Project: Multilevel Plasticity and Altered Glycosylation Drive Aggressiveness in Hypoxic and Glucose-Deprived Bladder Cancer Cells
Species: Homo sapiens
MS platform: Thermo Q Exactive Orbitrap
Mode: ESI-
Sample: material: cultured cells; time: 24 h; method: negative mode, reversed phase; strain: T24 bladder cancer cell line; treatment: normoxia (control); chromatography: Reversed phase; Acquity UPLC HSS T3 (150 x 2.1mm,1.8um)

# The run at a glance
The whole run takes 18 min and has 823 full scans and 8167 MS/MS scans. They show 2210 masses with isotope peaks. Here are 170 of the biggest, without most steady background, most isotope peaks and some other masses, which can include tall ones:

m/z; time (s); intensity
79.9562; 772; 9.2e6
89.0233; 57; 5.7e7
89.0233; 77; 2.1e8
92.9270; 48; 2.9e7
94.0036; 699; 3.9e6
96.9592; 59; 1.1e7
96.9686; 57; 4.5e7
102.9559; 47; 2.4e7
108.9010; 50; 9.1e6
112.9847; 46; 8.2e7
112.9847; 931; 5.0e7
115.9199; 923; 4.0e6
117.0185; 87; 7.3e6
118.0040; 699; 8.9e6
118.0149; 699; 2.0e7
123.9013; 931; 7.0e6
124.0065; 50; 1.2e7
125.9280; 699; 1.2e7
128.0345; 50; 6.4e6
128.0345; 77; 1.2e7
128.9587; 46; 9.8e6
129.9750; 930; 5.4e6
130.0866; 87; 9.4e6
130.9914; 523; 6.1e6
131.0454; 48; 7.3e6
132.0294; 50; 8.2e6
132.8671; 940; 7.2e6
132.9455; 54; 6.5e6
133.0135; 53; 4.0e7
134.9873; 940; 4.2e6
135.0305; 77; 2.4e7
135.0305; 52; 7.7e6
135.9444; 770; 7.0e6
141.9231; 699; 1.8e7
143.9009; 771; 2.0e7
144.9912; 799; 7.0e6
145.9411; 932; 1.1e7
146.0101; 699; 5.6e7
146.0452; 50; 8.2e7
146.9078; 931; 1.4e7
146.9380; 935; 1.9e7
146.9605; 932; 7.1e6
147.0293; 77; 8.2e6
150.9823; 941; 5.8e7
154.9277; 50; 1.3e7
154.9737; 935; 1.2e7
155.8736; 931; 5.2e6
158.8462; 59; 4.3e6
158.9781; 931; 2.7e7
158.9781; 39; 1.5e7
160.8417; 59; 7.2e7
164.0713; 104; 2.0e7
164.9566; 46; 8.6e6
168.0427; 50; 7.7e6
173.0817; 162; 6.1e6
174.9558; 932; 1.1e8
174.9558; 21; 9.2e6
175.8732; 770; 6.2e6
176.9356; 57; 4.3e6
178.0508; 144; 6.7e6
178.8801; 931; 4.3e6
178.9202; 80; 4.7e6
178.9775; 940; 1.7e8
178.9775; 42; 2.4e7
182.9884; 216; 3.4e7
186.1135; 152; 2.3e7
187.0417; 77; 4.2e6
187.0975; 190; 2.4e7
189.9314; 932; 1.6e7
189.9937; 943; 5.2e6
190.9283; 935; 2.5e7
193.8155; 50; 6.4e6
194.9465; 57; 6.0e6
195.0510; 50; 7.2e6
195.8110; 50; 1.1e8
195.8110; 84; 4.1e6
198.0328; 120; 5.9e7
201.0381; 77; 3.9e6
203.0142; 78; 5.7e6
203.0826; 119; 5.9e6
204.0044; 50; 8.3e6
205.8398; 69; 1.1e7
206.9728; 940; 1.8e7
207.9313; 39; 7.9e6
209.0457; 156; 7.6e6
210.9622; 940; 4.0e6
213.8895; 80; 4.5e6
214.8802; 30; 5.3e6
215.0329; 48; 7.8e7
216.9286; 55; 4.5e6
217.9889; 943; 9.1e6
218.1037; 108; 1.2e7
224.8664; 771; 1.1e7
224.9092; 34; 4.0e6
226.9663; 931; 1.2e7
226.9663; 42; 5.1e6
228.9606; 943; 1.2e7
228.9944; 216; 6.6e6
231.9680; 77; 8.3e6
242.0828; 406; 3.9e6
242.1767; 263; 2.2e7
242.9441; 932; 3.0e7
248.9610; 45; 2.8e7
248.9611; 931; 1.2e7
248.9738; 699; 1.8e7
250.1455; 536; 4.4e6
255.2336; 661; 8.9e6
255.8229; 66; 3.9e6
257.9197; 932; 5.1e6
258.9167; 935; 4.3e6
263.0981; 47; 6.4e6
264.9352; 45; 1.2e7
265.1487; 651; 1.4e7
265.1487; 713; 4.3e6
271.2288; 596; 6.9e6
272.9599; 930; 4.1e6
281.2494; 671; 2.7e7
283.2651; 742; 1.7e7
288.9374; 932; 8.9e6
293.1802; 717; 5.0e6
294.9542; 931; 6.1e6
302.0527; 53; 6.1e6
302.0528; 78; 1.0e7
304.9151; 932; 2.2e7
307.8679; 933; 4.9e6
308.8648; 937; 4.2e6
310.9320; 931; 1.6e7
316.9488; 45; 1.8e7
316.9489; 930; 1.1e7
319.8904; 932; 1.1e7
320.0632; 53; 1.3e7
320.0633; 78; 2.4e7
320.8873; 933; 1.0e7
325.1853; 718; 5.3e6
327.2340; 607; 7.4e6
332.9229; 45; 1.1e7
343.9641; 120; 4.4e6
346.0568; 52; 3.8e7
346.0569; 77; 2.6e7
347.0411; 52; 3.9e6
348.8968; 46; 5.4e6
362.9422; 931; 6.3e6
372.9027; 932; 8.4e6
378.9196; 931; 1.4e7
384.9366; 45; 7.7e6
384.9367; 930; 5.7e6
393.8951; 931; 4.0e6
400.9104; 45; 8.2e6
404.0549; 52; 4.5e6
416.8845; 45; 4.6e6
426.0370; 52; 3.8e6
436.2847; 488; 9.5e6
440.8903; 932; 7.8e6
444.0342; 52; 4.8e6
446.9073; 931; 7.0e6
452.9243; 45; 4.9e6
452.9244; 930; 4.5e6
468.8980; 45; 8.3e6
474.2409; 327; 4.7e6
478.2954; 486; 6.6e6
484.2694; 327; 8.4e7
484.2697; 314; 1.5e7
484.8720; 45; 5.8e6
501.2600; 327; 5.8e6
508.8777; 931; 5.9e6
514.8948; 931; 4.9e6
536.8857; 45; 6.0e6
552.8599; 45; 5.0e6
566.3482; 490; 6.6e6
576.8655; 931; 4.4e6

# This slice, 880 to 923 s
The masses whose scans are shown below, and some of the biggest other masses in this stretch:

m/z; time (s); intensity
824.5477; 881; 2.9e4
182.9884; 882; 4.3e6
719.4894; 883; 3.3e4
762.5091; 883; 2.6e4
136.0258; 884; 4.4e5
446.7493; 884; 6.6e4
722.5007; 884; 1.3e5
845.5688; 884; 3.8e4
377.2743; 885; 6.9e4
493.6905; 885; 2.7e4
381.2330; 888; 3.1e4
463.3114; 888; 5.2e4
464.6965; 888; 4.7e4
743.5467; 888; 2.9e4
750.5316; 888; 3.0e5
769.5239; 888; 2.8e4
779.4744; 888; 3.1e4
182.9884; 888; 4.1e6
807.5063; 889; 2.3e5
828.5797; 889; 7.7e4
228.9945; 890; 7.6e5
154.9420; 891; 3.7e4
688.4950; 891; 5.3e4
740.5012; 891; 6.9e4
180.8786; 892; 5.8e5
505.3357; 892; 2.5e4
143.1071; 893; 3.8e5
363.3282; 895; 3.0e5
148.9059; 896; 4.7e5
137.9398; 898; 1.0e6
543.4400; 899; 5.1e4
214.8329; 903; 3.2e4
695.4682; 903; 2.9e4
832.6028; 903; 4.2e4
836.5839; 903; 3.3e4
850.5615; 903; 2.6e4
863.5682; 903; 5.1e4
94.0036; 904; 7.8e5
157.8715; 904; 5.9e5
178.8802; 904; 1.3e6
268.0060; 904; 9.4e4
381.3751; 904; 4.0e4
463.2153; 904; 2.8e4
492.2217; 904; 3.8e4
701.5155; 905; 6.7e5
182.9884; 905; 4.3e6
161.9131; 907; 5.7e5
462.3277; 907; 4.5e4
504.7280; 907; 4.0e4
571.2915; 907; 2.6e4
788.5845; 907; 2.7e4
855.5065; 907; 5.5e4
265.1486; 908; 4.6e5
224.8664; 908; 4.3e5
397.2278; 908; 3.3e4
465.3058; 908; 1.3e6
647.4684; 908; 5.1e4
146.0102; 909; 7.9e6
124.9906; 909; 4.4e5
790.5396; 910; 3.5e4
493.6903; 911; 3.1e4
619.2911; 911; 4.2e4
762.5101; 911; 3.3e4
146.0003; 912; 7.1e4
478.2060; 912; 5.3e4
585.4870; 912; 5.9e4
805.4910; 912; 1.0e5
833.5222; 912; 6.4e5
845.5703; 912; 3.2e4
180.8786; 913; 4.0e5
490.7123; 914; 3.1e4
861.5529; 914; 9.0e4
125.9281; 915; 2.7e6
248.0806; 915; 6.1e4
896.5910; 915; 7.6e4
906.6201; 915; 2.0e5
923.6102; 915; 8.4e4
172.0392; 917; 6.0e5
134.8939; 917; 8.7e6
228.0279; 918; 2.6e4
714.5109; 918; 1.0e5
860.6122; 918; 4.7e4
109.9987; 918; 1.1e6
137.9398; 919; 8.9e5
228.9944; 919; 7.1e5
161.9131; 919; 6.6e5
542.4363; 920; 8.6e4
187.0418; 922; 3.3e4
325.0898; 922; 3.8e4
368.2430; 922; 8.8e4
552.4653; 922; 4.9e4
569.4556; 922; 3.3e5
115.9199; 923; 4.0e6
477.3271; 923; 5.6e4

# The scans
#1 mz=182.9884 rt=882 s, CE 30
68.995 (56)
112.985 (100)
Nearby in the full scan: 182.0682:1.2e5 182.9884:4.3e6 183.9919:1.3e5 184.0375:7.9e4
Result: Composition C3HF6O2-; not identified further. (p = 0.99).
Assigned peaks: 68.995 CF3-; 112.985 C2F3O2- loss of CHF3

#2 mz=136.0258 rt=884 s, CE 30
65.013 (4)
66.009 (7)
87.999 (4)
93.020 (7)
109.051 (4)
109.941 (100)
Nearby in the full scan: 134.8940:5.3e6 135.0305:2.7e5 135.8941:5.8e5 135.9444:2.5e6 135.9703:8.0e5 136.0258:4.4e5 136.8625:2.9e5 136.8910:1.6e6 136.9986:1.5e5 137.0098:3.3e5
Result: Ion C4H2N5O-, likely [M-H]- of C4H3N5O; structure open. Some main peaks are unassigned, so the spectrum may be mixed. The spectrum may be mixed.

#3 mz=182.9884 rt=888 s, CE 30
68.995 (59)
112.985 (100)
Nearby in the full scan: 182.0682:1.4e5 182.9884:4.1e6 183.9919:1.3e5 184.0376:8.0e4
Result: Composition C3HF6O2-; not identified further. (p = 0.99).
Assigned peaks: 68.995 CF3-; 112.985 C2F3O2- loss of CHF3

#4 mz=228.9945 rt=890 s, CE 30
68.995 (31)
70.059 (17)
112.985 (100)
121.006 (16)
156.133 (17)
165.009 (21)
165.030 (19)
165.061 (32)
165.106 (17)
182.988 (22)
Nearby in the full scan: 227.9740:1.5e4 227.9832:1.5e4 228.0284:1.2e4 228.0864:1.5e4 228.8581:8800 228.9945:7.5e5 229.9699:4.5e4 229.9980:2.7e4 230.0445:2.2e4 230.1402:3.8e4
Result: Composition C4H3F6O4-; not identified further. (p = 0.92).
Assigned peaks: 68.995 CF3-; 112.985 C2F3O2-; 182.988 C3HF6O2- loss of CH2O2

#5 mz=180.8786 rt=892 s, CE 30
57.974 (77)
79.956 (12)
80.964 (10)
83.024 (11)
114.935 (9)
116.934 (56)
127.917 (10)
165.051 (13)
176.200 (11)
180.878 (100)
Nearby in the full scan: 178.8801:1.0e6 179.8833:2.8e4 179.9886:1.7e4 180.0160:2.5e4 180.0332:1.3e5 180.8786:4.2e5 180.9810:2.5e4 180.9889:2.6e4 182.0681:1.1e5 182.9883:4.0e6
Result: Likely inorganic or metal-containing ion. (p = 0.80)

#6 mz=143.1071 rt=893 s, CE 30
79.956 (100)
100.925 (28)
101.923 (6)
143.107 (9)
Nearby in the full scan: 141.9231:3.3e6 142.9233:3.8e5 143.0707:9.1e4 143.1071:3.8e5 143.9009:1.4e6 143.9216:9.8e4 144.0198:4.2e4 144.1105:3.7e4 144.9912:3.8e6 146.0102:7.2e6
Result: Likely inorganic or metal-containing ion. (p = 0.80) The spectrum may be mixed.

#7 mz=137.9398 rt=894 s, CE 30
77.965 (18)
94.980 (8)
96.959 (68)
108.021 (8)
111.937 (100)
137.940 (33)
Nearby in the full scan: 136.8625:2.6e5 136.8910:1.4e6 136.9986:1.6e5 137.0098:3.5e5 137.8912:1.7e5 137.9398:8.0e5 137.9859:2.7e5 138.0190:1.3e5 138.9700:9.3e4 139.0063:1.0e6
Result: Likely inorganic or metal-containing ion. (p = 0.80)

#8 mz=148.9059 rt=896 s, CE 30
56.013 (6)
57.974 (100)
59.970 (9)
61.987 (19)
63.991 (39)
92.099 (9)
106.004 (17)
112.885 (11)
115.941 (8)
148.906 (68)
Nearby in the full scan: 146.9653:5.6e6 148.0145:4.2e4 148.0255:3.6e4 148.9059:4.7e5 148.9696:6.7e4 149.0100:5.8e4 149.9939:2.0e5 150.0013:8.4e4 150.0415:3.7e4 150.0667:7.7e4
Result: Likely inorganic or metal-containing ion. (p = 0.80)

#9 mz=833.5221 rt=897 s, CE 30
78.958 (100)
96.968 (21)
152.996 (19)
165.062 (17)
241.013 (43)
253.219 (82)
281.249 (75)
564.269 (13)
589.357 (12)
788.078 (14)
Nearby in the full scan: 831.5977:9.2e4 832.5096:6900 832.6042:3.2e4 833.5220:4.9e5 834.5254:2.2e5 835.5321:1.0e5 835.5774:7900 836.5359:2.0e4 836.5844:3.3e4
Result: PI 16:1_18:1, C43H79O13P, [M-H]-; phosphatidylinositol by its class-specific fragments.
Assigned peaks: 78.958 O3P-; 96.968 H2O4P-; 152.996 C3H6O5P-; 281.249 C18H33O2-

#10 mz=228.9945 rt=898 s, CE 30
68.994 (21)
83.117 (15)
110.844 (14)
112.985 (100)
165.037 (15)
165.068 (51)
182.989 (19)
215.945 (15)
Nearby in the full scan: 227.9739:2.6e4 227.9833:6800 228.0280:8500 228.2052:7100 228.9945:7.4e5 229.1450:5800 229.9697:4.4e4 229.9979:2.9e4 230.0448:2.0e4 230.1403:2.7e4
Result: Tentative composition C4H3F6O4-. A better scan would help confirm this. (p = 0.90).
Assigned peaks: 68.994 CF3-; 112.985 C2F3O2-; 182.989 C3HF6O2- loss of CH2O2

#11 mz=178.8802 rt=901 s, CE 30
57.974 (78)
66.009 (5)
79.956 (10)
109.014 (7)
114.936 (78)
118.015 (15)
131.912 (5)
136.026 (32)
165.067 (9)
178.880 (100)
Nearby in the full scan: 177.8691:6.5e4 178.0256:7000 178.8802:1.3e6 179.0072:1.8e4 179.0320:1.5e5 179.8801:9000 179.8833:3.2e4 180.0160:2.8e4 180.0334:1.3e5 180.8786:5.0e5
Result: Likely inorganic or metal-containing ion. (p = 0.80)

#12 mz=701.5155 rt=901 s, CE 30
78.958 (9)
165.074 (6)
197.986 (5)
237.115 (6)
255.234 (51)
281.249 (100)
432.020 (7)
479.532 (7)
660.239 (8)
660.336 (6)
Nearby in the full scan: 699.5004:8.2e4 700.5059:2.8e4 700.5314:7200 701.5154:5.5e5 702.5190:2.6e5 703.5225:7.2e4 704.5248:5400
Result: Ion C39H74O8P-, likely [M-H]- of C39H75O8P; structure open. A better scan would help confirm this. (p = 0.71).
Possible structures for C39H75O8P [M-H]- (probability): CCCCCCCCC=CCCCCCCCC(=O)OCC(COP(=O)(O)OCC)OC(=O)CCCCCCCCCCCCCCC: 0.24; 1-palmitoyl-2-oleoyl-glycero-3-phosphoethanol, CCCCCCCCC=CCCCCCCCC(=O)OC(COC(=O)CCCCCCCCCCCCCCC)COP(=O)(O)OCC: 0.14; CCCCCC=CCCCCCCCCCCC(=O)OC(COC(=O)CCCCCCCCCCCCCCC)COP(=O)(O)OCC: 0.10; none of these: 0.52
Assigned peaks: 78.958 O3P-; 281.249 C18H33O2-

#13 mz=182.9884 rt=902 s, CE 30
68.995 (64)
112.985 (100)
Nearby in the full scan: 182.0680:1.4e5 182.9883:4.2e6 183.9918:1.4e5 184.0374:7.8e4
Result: Composition C3HF6O2-; not identified further. (p = 0.99).
Assigned peaks: 68.995 CF3-; 112.985 C2F3O2- loss of CHF3

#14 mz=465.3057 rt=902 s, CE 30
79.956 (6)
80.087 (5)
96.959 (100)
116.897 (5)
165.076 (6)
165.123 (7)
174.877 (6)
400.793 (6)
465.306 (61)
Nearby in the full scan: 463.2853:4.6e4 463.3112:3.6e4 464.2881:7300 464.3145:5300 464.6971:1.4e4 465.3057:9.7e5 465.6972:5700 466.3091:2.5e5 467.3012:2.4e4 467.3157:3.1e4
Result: [M-H]- of C27H46O4S; a weak lead is cholesterol sulfate, CC(C)CCCC(C)C1CCC2C3CC=C4CC(OS(=O)(=O)O)CCC4(C)C3CCC12C or something close to it. (p = 0.69). Class: Steroids and steroid derivatives.
Possible structures for C27H46O4S [M-H]- (probability): cholesterol sulfate, CC(C)CCCC(C)C1CCC2C3CC=C4CC(OS(=O)(=O)O)CCC4(C)C3CCC12C: 0.39; CC(CCC(C)(C)C)C1CCC2C3CC=C4CC(OS(=O)(=O)O)CCC4(C)C3CCC12C: 0.06; CC(C)CCCC(C)C1CCC2C3CC=C4C(OS(=O)(=O)O)CCCC4(C)C3CCC12C: 0.05; CC(C)CCCC(C)C1CC2C3CC=C4CC(OS(=O)(=O)O)CCC4(C)C3CCC2(C)C1: 0.04; none of these: 0.46
Assigned peaks: 96.959 HO4S-; 465.306 C27H45O4S- (precursor)

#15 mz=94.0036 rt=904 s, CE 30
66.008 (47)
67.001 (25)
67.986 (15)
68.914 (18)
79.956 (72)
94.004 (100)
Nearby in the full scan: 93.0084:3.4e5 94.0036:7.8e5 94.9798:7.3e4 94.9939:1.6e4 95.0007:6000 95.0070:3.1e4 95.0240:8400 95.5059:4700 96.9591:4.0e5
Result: Likely inorganic or metal-containing ion. A better scan would help confirm this. (p = 0.68)

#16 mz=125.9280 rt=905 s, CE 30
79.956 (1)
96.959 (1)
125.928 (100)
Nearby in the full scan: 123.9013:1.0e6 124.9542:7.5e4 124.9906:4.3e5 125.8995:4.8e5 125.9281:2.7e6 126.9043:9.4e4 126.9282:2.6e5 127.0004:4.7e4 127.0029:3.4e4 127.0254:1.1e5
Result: Likely inorganic or metal-containing ion. A better scan would help confirm this. (p = 0.76)

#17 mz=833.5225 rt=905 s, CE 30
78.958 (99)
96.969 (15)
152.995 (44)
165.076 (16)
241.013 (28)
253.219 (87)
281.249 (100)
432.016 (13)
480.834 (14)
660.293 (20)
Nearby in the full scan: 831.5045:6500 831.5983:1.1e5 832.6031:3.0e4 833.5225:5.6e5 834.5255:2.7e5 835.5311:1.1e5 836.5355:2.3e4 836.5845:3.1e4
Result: PI 16:1_18:1, C43H79O13P, [M-H]-; phosphatidylinositol by its class-specific fragments. Double-bond positions are not determined.
Assigned peaks: 78.958 O3P-; 96.969 H2O4P-; 152.995 C3H6O5P-; 165.076 C6H13O5-; 281.249 C18H33O2-

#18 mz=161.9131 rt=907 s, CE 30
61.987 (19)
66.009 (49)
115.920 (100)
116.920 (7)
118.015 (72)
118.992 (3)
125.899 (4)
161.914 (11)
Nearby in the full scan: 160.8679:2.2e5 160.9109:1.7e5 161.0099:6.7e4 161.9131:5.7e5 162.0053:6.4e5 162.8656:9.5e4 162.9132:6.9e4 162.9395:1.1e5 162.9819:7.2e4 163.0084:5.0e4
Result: Likely inorganic or metal-containing ion. (p = 0.80) The spectrum may be mixed.

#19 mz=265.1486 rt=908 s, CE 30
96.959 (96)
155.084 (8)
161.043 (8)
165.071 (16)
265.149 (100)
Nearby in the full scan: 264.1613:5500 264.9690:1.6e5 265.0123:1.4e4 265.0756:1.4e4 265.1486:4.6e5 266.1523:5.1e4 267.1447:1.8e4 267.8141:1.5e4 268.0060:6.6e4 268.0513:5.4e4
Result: Ion C12H25O4S-, likely [M-H]- of C12H26O4S; structure open. (p = 0.78).
Assigned peaks: 96.959 HO4S-; 265.149 C12H25O4S- (precursor)

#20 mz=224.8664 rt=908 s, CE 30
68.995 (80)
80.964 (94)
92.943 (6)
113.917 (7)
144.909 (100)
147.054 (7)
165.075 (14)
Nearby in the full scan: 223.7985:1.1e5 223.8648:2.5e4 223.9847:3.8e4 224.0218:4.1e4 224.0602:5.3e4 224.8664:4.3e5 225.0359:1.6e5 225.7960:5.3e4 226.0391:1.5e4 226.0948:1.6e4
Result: Likely inorganic or metal-containing ion. (p = 0.80)

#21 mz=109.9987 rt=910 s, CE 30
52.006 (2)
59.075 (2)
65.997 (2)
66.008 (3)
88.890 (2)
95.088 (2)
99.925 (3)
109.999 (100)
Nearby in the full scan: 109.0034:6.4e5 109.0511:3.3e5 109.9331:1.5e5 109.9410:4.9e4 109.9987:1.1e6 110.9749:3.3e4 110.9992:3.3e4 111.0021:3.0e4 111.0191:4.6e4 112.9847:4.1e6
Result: Likely inorganic or metal-containing ion. A better scan would help confirm this. (p = 0.76)

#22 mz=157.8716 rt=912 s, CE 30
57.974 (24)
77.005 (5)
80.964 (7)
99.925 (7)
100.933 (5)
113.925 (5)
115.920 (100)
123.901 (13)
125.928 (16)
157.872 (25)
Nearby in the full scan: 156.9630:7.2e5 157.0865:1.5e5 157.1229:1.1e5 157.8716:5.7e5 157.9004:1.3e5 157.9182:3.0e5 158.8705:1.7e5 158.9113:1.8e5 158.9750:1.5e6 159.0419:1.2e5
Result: Likely inorganic or metal-containing ion. (p = 0.80) The spectrum may be mixed.

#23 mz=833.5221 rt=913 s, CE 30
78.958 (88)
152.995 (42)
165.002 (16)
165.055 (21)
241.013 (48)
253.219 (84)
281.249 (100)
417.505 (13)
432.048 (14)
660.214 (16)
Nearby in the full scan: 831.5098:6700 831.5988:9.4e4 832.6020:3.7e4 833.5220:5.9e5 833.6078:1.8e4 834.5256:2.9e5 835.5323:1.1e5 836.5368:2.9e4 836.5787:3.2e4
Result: Fragments are those of a phosphatidylinositol. Mass fits PI 16:1_18:1, C43H79O13P, as [M-H]-. Chain lengths come from the fragments; sn-positions and double-bond positions are open.
Assigned peaks: 78.958 O3P-; 152.995 C3H6O5P-; 165.002 C4H5O7-; 165.055 C9H9O3-; 281.249 C18H33O2-

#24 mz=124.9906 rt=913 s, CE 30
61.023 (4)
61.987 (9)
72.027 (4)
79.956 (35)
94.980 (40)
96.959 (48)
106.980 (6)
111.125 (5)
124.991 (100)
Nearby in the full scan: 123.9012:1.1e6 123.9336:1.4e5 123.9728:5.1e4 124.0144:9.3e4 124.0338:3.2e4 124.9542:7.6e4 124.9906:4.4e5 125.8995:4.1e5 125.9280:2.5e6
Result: Likely inorganic or metal-containing ion. (p = 0.80)

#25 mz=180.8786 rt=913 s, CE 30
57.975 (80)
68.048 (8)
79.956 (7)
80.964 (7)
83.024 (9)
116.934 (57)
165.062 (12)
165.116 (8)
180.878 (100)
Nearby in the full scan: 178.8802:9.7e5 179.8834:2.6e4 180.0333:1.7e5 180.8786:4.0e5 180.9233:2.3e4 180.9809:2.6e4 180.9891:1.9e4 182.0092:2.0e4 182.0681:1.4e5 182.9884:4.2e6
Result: Likely inorganic or metal-containing ion. (p = 0.80)

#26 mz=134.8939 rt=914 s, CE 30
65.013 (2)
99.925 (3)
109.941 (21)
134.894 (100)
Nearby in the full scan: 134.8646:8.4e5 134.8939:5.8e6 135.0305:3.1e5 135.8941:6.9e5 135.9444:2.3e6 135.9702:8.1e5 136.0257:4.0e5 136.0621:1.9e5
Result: Likely inorganic or metal-containing ion. (p = 0.80)

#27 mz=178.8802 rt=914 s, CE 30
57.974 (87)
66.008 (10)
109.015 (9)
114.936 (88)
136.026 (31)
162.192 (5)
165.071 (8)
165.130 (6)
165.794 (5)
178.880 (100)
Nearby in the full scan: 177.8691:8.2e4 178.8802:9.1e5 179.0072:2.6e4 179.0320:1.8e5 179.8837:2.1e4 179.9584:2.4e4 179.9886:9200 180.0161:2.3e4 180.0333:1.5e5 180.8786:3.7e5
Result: Likely inorganic or metal-containing ion. (p = 0.80)

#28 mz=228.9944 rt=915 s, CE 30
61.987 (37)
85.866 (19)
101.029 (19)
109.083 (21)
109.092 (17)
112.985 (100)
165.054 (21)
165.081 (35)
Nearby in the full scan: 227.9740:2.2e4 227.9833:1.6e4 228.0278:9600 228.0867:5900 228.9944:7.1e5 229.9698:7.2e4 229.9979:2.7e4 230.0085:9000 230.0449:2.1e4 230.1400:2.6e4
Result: Tentative composition C4H3F6O4-. Some main peaks are unassigned, so the spectrum may be mixed.

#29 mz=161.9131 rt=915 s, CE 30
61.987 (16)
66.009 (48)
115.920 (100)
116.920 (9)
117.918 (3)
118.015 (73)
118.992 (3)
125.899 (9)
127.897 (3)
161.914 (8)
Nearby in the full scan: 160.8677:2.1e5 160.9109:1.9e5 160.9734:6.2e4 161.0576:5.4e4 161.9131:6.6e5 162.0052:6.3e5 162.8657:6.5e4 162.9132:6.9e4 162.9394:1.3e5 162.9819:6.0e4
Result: Likely inorganic or metal-containing ion. (p = 0.80) The spectrum may be mixed.

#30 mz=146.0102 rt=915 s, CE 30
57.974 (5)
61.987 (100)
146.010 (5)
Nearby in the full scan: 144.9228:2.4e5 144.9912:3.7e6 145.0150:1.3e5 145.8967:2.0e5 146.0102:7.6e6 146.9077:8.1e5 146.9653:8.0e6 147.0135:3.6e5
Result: Likely inorganic or metal-containing ion. A better scan would help confirm this. (p = 0.78)

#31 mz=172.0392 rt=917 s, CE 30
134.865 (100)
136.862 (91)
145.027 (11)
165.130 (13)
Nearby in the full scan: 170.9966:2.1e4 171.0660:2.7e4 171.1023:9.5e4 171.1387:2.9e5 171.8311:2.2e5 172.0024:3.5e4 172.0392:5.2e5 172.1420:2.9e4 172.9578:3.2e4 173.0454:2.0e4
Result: Likely inorganic or metal-containing ion. A better scan would help confirm this. (p = 0.78)

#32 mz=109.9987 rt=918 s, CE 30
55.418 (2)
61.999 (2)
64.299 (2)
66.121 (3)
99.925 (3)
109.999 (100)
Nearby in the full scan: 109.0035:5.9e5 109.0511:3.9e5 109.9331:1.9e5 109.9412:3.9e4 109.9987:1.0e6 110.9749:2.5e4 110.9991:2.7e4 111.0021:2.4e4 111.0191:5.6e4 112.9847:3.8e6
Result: Likely inorganic or metal-containing ion. A better scan would help confirm this. (p = 0.78)

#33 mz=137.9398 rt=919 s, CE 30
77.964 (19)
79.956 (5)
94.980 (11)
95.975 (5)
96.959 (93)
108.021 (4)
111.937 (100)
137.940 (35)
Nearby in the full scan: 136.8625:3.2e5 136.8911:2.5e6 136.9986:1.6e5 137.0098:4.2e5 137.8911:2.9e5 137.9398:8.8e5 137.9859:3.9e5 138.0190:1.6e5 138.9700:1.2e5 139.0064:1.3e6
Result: Likely inorganic or metal-containing ion. (p = 0.80) The spectrum may be mixed.

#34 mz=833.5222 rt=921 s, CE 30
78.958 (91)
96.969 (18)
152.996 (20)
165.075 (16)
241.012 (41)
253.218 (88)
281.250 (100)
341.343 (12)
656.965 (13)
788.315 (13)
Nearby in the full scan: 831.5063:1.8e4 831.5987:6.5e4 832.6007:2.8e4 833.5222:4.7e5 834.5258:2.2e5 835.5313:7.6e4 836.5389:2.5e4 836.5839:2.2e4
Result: [M-H]- of PI 16:1_18:1, C43H79O13P (rule-based lipid annotation). Double-bond positions are not determined.
Assigned peaks: 78.958 O3P-; 96.969 H2O4P-; 152.996 C3H6O5P-; 165.075 C6H13O5-; 341.343 C22H45O2-

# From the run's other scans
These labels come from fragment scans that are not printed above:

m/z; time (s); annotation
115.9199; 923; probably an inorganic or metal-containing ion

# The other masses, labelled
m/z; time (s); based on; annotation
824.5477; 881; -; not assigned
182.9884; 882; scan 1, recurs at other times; C3HF6O2- (perhaps background, or a peak's tail)
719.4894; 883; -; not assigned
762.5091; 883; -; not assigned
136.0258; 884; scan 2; probably C4H3N5O [M-H]- (the spectrum may be mixed)
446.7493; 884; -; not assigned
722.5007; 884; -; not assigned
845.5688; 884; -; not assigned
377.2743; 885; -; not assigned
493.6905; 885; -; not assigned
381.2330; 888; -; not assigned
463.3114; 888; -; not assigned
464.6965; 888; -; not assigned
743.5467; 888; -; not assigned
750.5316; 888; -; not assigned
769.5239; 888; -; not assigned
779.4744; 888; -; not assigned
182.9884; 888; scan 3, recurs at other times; C3HF6O2- (perhaps background, or a peak's tail)
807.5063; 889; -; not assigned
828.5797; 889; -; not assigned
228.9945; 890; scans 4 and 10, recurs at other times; C4H3F6O4- (perhaps background, or a peak's tail)
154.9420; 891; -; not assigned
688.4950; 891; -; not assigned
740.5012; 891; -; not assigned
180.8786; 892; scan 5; probably an inorganic or metal-containing ion
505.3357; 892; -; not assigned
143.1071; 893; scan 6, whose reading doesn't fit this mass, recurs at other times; not assigned (perhaps background, or a peak's tail)
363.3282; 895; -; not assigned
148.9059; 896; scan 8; probably an inorganic or metal-containing ion
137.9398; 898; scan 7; probably an inorganic or metal-containing ion
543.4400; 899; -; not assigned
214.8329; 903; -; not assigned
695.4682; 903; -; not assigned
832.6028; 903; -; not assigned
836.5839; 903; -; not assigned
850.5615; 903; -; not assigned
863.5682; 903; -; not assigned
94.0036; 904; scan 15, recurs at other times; probably an inorganic or metal-containing ion (perhaps background, or a peak's tail)
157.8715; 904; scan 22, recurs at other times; probably an inorganic or metal-containing ion (perhaps background, or a peak's tail)
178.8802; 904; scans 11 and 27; probably an inorganic or metal-containing ion
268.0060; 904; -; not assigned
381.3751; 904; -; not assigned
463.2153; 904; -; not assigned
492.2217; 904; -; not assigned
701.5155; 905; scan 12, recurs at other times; probably C39H75O8P [M-H]- (perhaps background, or a peak's tail)
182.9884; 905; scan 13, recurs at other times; C3HF6O2- (perhaps background, or a peak's tail)
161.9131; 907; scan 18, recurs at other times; probably an inorganic or metal-containing ion (perhaps background, or a peak's tail)
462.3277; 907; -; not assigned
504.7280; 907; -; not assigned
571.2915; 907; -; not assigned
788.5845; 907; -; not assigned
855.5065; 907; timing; probably [M+Na-2H]- of the molecule that gives 833.5222 (PI 16:1_18:1)
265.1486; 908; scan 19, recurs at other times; probably C12H26O4S [M-H]- (perhaps background, or a peak's tail)
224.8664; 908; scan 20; probably an inorganic or metal-containing ion
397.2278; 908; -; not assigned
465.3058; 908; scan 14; tentatively cholesterol sulfate or an isomer, C27H46O4S [M-H]-
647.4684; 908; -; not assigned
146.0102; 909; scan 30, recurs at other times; probably an inorganic or metal-containing ion (perhaps background, or a peak's tail)
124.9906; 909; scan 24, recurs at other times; probably an inorganic or metal-containing ion (perhaps background, or a peak's tail)
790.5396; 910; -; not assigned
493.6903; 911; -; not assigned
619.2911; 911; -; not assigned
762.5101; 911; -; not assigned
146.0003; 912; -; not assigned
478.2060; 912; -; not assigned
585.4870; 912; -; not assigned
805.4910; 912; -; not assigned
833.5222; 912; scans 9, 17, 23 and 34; PI 16:1_18:1, C43H79O13P [M-H]-
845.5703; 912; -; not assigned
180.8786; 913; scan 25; probably an inorganic or metal-containing ion
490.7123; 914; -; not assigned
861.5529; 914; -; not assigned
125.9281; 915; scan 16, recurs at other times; probably an inorganic or metal-containing ion (perhaps background, or a peak's tail)
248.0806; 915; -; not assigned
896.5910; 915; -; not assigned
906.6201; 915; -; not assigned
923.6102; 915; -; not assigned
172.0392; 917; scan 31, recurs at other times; probably an inorganic or metal-containing ion (perhaps background, or a peak's tail)
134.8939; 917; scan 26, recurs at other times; probably an inorganic or metal-containing ion (perhaps background, or a peak's tail)
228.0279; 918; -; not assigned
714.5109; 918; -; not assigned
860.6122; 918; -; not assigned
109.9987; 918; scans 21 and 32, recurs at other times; probably an inorganic or metal-containing ion (perhaps background, or a peak's tail)
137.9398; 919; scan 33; probably an inorganic or metal-containing ion
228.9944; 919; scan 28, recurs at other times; tentatively C4H3F6O4- (the spectrum may be mixed) (perhaps background, or a peak's tail)
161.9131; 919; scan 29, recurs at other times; probably an inorganic or metal-containing ion (perhaps background, or a peak's tail)
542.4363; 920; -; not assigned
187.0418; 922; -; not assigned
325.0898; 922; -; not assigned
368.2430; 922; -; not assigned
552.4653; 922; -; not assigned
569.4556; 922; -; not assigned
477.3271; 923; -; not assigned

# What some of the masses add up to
- At 912 s, 2 masses probably come from one molecule, PI 16:1_18:1 (C43H79O13P): 833.5222 [M-H]- and 855.5065 [M+Na-2H]-.